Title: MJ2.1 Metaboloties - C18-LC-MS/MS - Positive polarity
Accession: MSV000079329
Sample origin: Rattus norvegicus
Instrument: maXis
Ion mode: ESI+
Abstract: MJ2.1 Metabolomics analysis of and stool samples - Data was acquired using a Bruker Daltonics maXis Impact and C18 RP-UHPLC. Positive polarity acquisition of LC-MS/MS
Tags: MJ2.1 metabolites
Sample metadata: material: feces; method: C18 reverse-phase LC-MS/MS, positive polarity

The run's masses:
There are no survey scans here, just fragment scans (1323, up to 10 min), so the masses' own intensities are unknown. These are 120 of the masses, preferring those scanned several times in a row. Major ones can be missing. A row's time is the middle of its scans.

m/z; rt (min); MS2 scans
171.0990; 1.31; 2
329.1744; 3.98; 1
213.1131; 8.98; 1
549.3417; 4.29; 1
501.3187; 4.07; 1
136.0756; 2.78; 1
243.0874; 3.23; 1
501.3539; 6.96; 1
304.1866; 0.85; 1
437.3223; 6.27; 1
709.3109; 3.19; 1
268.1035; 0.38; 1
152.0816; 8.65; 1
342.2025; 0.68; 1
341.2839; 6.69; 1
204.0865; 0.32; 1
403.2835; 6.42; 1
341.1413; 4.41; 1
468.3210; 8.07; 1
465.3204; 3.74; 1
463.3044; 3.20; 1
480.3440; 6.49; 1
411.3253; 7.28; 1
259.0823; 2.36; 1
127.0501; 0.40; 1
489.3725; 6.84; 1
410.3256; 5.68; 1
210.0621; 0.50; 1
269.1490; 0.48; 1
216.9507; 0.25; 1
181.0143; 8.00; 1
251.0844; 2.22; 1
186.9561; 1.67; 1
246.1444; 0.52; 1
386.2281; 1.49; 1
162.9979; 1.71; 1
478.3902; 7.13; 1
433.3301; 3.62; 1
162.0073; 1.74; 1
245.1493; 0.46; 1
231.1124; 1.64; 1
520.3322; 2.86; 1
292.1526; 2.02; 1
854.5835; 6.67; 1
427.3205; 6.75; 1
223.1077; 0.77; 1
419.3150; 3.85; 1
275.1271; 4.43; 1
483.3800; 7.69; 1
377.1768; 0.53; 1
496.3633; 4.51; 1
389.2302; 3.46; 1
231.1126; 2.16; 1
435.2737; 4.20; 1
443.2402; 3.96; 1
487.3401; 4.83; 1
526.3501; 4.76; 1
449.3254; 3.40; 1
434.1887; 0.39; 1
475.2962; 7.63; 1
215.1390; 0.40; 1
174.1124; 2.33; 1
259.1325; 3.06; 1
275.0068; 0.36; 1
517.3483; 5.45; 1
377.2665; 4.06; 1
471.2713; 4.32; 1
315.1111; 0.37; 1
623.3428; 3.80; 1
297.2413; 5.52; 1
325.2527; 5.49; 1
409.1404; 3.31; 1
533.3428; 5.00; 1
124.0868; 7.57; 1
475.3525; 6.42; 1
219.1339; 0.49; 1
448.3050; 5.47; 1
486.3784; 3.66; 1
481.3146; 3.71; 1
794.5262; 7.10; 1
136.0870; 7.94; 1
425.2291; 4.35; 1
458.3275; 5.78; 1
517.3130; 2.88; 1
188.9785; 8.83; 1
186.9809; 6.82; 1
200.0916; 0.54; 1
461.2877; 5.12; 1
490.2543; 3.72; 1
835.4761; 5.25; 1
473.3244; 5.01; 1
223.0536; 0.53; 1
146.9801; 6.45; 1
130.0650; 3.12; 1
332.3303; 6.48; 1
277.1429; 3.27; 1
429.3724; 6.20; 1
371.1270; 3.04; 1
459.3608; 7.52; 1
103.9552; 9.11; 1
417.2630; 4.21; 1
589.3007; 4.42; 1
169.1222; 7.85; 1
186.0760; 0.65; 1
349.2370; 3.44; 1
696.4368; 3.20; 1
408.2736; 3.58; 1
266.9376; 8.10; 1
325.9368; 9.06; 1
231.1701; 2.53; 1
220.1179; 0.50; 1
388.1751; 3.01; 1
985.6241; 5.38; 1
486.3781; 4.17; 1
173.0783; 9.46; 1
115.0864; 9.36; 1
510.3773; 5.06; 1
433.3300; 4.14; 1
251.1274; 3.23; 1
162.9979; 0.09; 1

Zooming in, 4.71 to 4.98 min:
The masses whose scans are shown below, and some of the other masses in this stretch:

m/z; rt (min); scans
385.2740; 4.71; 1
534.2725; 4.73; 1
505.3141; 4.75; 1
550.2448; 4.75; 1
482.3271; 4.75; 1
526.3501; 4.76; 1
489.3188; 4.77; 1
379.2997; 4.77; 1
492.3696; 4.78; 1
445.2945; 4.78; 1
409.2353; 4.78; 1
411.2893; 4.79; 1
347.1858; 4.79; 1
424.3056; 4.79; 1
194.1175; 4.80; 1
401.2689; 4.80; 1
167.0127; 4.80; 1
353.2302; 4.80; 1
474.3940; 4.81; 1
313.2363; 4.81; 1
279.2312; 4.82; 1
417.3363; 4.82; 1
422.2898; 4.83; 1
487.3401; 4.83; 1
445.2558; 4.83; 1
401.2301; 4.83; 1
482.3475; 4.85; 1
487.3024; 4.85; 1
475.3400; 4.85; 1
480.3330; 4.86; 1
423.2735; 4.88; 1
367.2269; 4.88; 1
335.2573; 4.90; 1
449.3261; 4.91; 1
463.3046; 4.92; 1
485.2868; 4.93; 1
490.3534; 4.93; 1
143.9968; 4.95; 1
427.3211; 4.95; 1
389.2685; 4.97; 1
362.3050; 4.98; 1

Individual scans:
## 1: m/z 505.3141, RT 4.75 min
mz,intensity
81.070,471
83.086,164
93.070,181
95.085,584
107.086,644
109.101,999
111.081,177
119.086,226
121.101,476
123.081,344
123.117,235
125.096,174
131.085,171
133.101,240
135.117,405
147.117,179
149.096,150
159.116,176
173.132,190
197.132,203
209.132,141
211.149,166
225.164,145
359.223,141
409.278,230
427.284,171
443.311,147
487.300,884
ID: Small ions: 173.132 C13H17+, 159.116 C12H15+, 149.096 C10H13O+, 147.117 C11H15+, 135.117 C10H15+, 133.101 C10H13+, 131.085 C10H11+, 125.096 C8H13O+, 123.117 C9H15+, 123.081 C8H11O+, 121.101 C9H13+, 119.086 C9H11+, 111.081 C7H11O+, 109.101 C8H13+, 107.086 C8H11+, 95.085 C7H11+, 93.070 C7H9+, 83.086 C6H11+, 81.070 C6H9+.

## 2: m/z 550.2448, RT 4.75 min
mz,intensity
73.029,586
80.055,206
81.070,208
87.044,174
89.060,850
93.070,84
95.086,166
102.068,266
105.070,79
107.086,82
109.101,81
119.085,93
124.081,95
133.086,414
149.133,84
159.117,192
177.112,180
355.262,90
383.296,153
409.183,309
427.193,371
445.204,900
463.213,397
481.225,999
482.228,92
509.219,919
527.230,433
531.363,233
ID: Small ions: 159.117 C12H15+, 149.133 C11H17+, 133.086 C6H13O3+, 119.085 C9H11+, 109.101 C8H13+, 107.086 C8H11+, 105.070 C8H9+, 95.086 C7H11+, 93.070 C7H9+, 89.060 C4H9O2+, 87.044 C4H7O2+, 81.070 C6H9+, 73.029 C3H5O2+. Often a marker: 133.086 (polyethylene glycol unit), 89.060 (polyethylene glycol unit); isomers are possible. Candidate ion formulas, none certain: C28H40NO8S+ 0.12.

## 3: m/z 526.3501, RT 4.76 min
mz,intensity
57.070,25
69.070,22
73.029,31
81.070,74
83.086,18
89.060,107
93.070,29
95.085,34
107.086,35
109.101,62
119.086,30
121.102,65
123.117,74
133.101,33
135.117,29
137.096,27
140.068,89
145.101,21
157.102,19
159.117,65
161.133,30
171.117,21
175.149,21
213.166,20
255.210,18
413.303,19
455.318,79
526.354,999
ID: Small ions: 171.117 C13H15+, 161.133 C12H17+, 159.117 C12H15+, 145.101 C11H13+, 137.096 C9H13O+, 135.117 C10H15+, 133.101 C10H13+, 123.117 C9H15+, 121.102 C9H13+, 119.086 C9H11+, 109.101 C8H13+, 107.086 C8H11+, 95.085 C7H11+, 93.070 C7H9+, 89.060 C4H9O2+, 83.086 C6H11+, 81.070 C6H9+, 73.029 C3H5O2+, 69.070 C5H9+, 57.070 C4H9+. Often a marker: 89.060 (polyethylene glycol unit); isomers are possible.

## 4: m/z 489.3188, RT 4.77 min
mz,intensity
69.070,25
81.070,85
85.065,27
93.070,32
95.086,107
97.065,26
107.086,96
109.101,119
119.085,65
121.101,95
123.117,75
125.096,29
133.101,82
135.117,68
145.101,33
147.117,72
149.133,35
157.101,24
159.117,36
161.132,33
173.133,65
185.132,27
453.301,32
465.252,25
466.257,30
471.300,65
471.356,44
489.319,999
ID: Likely formula C27H46O6 ([M+Na]+, ion C27H46NaO6+).
Peak formulas, by exact mass:
  489.319: precursor
  185.132: C14H17+
  173.133: C13H17+
  161.132: C12H17+
  159.117: C12H15+
  157.101: C12H13+
  149.133: C11H17+
  147.117: C11H15+
  145.101: C11H13+
  135.117: C10H15+
  133.101: C10H13+
  125.096: C8H13O+
  123.117: C9H15+
  121.101: C9H13+
  119.085: C9H11+
  109.101: C8H13+
  107.086: C8H11+
  97.065: C6H9O+
  95.086: C7H11+
  93.070: C7H9+
  85.065: C5H9O+
  81.070: C6H9+
  69.070: C5H9+

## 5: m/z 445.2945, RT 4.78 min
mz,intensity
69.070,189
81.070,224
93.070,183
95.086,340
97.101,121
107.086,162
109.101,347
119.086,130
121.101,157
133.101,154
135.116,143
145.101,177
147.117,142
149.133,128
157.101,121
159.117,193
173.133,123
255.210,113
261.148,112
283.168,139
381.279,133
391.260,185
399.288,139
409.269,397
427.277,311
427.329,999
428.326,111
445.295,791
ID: The ion is C27H41O5+.
Peak formulas, by exact mass:
  445.295: precursor
  399.288: C26H39O3+
  381.279: C26H37O2+
  261.148: C16H21O3+
  255.210: C19H27+
  173.133: C13H17+
  159.117: C12H15+
  157.101: C12H13+
  149.133: C11H17+
  147.117: C11H15+
  145.101: C11H13+
  135.116: C10H15+
  133.101: C10H13+
  121.101: C9H13+
  119.086: C9H11+
  109.101: C8H13+
  107.086: C8H11+
  97.101: C7H13+
  95.086: C7H11+
  93.070: C7H9+
  81.070: C6H9+
  69.070: C5H9+

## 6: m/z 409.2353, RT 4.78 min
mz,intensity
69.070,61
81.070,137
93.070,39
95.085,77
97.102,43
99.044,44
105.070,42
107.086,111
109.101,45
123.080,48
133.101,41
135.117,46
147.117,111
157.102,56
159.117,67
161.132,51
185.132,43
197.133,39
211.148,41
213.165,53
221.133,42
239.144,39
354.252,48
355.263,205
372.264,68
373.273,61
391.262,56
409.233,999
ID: Likely formula C24H34O4 ([M+Na]+, ion C24H34NaO4+). Another ion of the same compound would help confirm this.
Peak formulas, by exact mass:
  409.233: precursor
  239.144: C17H19O+
  221.133: C17H17+
  211.148: C16H19+
  197.133: C15H17+
  185.132: C14H17+
  161.132: C12H17+
  159.117: C12H15+
  157.102: C12H13+
  147.117: C11H15+
  135.117: C10H15+
  133.101: C10H13+
  123.080: C8H11O+
  109.101: C8H13+
  107.086: C8H11+
  105.070: C8H9+
  99.044: C5H7O2+
  97.102: C7H13+
  95.085: C7H11+
  93.070: C7H9+
  81.070: C6H9+
  69.070: C5H9+

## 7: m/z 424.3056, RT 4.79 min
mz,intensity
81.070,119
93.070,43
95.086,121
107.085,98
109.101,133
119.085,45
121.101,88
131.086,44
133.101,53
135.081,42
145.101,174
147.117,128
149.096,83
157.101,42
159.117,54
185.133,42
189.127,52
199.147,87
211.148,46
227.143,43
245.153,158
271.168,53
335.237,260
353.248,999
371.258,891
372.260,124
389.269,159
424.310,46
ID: Likely 3-Dehydrocholic acid, CC(CCC(=O)O)C1CCC2C3C(O)CC4CC(=O)CCC4(C)C3CC(O)C12C or a close isomer (C24H38O5, [M+NH4]+).
Chance of each structure for C24H38O5 [M+NH4]+:
  3-Dehydrocholic acid, CC(CCC(=O)O)C1CCC2C3C(O)CC4CC(=O)CCC4(C)C3CC(O)C12C (0.38)
  something else (0.62)
Peak formulas, by exact mass:
  424.310: precursor
  389.269: C24H37O4+
  371.258: C24H35O3+
  353.248: C24H33O2+
  335.237: C24H31O+
  227.143: C16H19O+
  211.148: C16H19+
  199.147: C15H19+
  189.127: C13H17O+
  185.133: C14H17+
  159.117: C12H15+
  157.101: C12H13+
  149.096: C10H13O+
  147.117: C11H15+
  145.101: C11H13+
  135.081: C9H11O+
  133.101: C10H13+
  131.086: C10H11+
  121.101: C9H13+
  119.085: C9H11+
  109.101: C8H13+
  107.085: C8H11+
  95.086: C7H11+
  93.070: C7H9+
  81.070: C6H9+

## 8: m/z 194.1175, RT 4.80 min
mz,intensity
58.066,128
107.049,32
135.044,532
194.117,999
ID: [M]+ of C11H16NO2; best candidate, uncertain: (4-carboxyphenyl)methyl-trimethylazanium, C[N+](C)(C)Cc1ccc(C(=O)O)cc1.
Chance of each structure for C11H16NO2 [M]+:
  (4-carboxyphenyl)methyl-trimethylazanium, C[N+](C)(C)Cc1ccc(C(=O)O)cc1 (0.58)
  (3-carboxyphenyl)methyl-trimethylazanium, C[N+](C)(C)Cc1cccc(C(=O)O)c1 (0.06)
  something else (0.36)
Peak formulas, by exact mass:
  194.117: precursor
  135.044: C8H7O2+
  107.049: C7H7O+
  58.066: C3H8N+

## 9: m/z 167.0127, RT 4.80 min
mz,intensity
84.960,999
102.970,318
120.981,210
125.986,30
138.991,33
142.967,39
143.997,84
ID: Reads as inorganic or metal-containing ion.

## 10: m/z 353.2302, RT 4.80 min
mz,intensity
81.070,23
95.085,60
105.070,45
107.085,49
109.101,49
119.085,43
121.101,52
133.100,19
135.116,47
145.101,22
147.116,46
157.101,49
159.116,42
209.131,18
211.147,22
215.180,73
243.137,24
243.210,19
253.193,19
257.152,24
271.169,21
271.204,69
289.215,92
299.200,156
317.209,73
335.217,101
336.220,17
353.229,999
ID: Losses from the precursor: 2 H2O to 317.209, CH2O2 + H2O to 289.215. Small ions: 159.116 C12H15+, 157.101 C12H13+, 147.116 C11H15+, 145.101 C11H13+, 135.116 C10H15+, 121.101 C9H13+, 119.085 C9H11+, 109.101 C8H13+, 107.085 C8H11+, 105.070 C8H9+, 95.085 C7H11+, 81.070 C6H9+.

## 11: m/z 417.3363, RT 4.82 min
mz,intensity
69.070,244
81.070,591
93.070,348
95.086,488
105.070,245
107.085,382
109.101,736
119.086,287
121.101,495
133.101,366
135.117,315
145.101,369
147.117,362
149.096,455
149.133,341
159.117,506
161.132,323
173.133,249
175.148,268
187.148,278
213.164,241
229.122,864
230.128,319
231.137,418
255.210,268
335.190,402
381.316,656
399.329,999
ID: The ion is C27H45O3+. Class: Steroids and steroid derivatives.
Peak formulas, by exact mass:
  381.316: C27H41O+
  255.210: C19H27+
  231.137: C15H19O2+
  229.122: C15H17O2+
  213.164: C16H21+
  187.148: C14H19+
  175.148: C13H19+
  173.133: C13H17+
  161.132: C12H17+
  159.117: C12H15+
  149.133: C11H17+
  149.096: C10H13O+
  147.117: C11H15+
  145.101: C11H13+
  135.117: C10H15+
  133.101: C10H13+
  121.101: C9H13+
  119.086: C9H11+
  109.101: C8H13+
  107.085: C8H11+
  105.070: C8H9+
  95.086: C7H11+
  93.070: C7H9+
  81.070: C6H9+
  69.070: C5H9+

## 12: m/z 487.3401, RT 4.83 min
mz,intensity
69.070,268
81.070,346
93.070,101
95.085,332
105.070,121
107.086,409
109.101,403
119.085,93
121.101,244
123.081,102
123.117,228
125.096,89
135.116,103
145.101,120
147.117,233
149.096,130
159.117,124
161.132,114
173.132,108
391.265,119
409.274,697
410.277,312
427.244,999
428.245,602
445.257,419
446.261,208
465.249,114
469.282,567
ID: The ion is C30H47O5+. A better scan would help confirm this.
Peak formulas, by exact mass:
  409.274: C27H37O3+
  173.132: C13H17+
  161.132: C12H17+
  159.117: C12H15+
  149.096: C10H13O+
  147.117: C11H15+
  145.101: C11H13+
  135.116: C10H15+
  125.096: C8H13O+
  123.117: C9H15+
  123.081: C8H11O+
  121.101: C9H13+
  119.085: C9H11+
  109.101: C8H13+
  107.086: C8H11+
  105.070: C8H9+
  95.085: C7H11+
  93.070: C7H9+
  81.070: C6H9+
  69.070: C5H9+

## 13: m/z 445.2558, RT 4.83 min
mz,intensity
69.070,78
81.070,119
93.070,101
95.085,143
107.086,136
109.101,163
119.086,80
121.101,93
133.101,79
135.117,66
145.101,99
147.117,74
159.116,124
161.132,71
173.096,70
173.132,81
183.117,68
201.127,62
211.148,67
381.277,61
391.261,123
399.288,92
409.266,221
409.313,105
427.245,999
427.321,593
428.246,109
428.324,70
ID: Likely formula C24H38O6 ([M+Na]+, ion C24H38NaO6+).
Peak formulas, by exact mass:
  427.245: C24H36NaO5+
  211.148: C16H19+
  201.127: C14H17O+
  183.117: C14H15+
  173.132: C13H17+
  173.096: C12H13O+
  161.132: C12H17+
  159.116: C12H15+
  147.117: C11H15+
  145.101: C11H13+
  135.117: C10H15+
  133.101: C10H13+
  121.101: C9H13+
  119.086: C9H11+
  109.101: C8H13+
  107.086: C8H11+
  95.085: C7H11+
  93.070: C7H9+
  81.070: C6H9+
  69.070: C5H9+

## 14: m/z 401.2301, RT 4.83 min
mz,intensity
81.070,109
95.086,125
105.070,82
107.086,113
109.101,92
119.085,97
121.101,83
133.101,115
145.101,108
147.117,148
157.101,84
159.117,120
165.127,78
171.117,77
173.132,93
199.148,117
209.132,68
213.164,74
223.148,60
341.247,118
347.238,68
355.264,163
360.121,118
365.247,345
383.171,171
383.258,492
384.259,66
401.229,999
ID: Ion formula probably C22H34NaO5+. Another ion of the same compound would help confirm this.
Peak formulas, by exact mass:
  401.229: precursor
  213.164: C16H21+
  209.132: C16H17+
  199.148: C15H19+
  173.132: C13H17+
  171.117: C13H15+
  165.127: C11H17O+
  159.117: C12H15+
  157.101: C12H13+
  147.117: C11H15+
  145.101: C11H13+
  133.101: C10H13+
  121.101: C9H13+
  119.085: C9H11+
  109.101: C8H13+
  107.086: C8H11+
  105.070: C8H9+
  95.086: C7H11+
  81.070: C6H9+

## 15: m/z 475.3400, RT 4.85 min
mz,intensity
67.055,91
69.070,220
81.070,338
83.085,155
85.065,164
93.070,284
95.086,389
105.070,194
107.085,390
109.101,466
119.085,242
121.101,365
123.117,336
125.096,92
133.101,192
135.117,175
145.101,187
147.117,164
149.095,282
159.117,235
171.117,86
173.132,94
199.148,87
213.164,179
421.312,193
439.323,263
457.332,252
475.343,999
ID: Ion formula probably C29H47O5+. A better scan would help confirm this.
Chance of each structure for C29H46O5 [M+H]+:
  16-Desacetylfusidic acid, CC(C)=CCCC(C(=O)O)=C1C(O)CC2(C)C1CC(O)C1C3(C)CCC(O)C(C)C3CCC12C (0.10)
  something else (0.90)
Peak formulas, by exact mass:
  475.343: precursor
  457.332: C29H45O4+
  439.323: C29H43O3+
  213.164: C16H21+
  199.148: C15H19+
  173.132: C13H17+
  171.117: C13H15+
  159.117: C12H15+
  149.095: C10H13O+
  147.117: C11H15+
  145.101: C11H13+
  135.117: C10H15+
  133.101: C10H13+
  125.096: C8H13O+
  123.117: C9H15+
  121.101: C9H13+
  119.085: C9H11+
  109.101: C8H13+
  107.085: C8H11+
  105.070: C8H9+
  95.086: C7H11+
  93.070: C7H9+
  85.065: C5H9O+
  83.085: C6H11+
  81.070: C6H9+
  69.070: C5H9+
  67.055: C5H7+

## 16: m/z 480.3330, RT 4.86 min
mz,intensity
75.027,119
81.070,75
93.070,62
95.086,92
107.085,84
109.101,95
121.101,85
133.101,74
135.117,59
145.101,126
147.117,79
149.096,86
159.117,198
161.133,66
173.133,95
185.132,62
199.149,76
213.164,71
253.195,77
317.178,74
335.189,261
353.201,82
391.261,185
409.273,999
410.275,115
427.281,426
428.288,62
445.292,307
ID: Ion formula probably C27H46NO6+. A better scan would help confirm this.

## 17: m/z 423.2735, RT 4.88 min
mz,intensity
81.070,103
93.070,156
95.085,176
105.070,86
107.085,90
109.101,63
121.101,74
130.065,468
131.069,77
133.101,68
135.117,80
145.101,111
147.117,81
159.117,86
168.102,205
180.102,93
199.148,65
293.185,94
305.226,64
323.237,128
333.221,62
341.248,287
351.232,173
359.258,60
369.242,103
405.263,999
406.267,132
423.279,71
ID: Comes out with scan 13, and the two masses fit one molecule, C24H38O6, as [M+Na]+ there and [M+H]+ here. That would make the ion C24H39O6+.
Peak formulas, by exact mass:
  405.263: C24H37O5+
  369.242: C24H33O3+
  359.258: C23H35O3+
  351.232: C24H31O2+
  341.248: C23H33O2+
  333.221: C24H29O+
  323.237: C23H31O+
  305.226: C23H29+
  199.148: C15H19+
  159.117: C12H15+
  147.117: C11H15+
  145.101: C11H13+
  135.117: C10H15+
  133.101: C10H13+
  121.101: C9H13+
  109.101: C8H13+
  107.085: C8H11+
  105.070: C8H9+
  95.085: C7H11+
  93.070: C7H9+
  81.070: C6H9+

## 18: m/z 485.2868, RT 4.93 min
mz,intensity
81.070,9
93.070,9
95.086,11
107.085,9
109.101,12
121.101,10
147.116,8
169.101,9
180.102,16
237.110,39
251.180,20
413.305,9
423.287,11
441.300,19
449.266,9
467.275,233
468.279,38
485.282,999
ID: Losses from the precursor: H2O to 467.275. Candidate ion formulas, none certain: C27H42NaO6+ 0.65. Top candidate: [M+Na]+ of C27H42O6. If C27H42NaO6+: peaks explained: 467.275 C27H40NaO5+, 423.287 C26H40NaO3+, 251.180 C19H23+, 237.110 C11H18NaO4+, 121.101 C9H13+, 109.101 C8H13+, 95.086 C7H11+.

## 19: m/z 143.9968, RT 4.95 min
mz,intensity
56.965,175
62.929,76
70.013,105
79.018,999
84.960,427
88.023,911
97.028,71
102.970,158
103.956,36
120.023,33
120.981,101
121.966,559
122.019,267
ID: Small ions: 97.028 C5H5O2+, 79.018 C5H3O+.

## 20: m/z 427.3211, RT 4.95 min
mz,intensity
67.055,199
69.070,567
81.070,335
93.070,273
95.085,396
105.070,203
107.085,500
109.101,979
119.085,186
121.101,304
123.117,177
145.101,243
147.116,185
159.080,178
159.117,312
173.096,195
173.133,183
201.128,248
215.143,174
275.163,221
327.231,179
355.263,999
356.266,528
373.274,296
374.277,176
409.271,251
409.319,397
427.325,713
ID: Small ions: 173.133 C13H17+, 159.117 C12H15+, 147.116 C11H15+, 145.101 C11H13+, 123.117 C9H15+, 121.101 C9H13+, 119.085 C9H11+, 109.101 C8H13+, 107.085 C8H11+, 105.070 C8H9+, 95.085 C7H11+, 93.070 C7H9+, 81.070 C6H9+, 69.070 C5H9+, 67.055 C5H7+. Candidate ion formulas, none certain: C28H43O3+ 0.35. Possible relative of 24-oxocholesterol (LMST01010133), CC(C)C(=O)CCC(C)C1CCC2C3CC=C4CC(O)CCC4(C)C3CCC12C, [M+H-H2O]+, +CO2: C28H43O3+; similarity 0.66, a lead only.

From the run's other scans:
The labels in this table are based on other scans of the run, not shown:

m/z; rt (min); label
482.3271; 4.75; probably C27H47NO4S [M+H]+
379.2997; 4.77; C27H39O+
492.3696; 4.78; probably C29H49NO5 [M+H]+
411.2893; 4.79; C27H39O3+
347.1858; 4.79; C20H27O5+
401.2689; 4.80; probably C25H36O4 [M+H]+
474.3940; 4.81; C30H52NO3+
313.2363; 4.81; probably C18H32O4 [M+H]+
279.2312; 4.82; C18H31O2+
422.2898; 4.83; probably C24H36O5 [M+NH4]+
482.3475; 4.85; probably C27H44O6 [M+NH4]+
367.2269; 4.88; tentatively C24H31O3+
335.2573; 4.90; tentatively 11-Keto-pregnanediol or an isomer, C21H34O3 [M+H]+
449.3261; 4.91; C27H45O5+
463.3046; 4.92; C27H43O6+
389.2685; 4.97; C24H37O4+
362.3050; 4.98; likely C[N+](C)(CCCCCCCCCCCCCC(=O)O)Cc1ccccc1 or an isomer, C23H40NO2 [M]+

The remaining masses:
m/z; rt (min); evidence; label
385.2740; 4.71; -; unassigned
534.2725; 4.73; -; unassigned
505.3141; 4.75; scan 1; unassigned
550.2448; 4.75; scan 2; unassigned
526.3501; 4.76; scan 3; unassigned
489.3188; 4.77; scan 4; probably C27H46O6 [M+Na]+
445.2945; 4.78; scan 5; C27H41O5+
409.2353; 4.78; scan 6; probably C24H34O4 [M+Na]+
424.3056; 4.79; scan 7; likely 3-Dehydrocholic acid or an isomer, C24H38O5 [M+NH4]+
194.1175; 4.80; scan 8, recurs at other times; tentatively (4-carboxyphenyl)methyl-trimethylazanium, C11H16NO2 [M]+, usually a lab contaminant (perhaps background, or a peak's tail)
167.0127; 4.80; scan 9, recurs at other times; probably an inorganic or metal-containing ion (perhaps background, or a peak's tail)
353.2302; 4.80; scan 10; unassigned
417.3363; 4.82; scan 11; C27H45O3+
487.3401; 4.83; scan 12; probably C30H47O5+
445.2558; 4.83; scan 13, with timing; probably [M+Na]+ of the molecule that gives 423.2735 (C24H38O6)
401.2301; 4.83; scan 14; tentatively C22H34NaO5+
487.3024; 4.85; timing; probably [M+Na]+ of the molecule that gives 482.3475 (C27H44O6)
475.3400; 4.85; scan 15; tentatively C29H47O5+
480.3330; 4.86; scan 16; tentatively C27H46NO6+
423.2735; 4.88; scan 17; probably C24H38O6 [M+H]+
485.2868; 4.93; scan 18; unassigned
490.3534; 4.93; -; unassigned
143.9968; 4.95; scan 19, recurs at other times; unassigned (perhaps background, or a peak's tail)
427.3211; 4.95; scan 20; unassigned

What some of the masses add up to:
- At 4.85 min, 2 masses probably come from one molecule, C27H44O6: 482.3475 [M+NH4]+ and 487.3024 [M+Na]+.
- At 4.88 min, 2 masses probably come from one molecule, C24H38O6: 423.2735 [M+H]+ and 445.2558 [M+Na]+.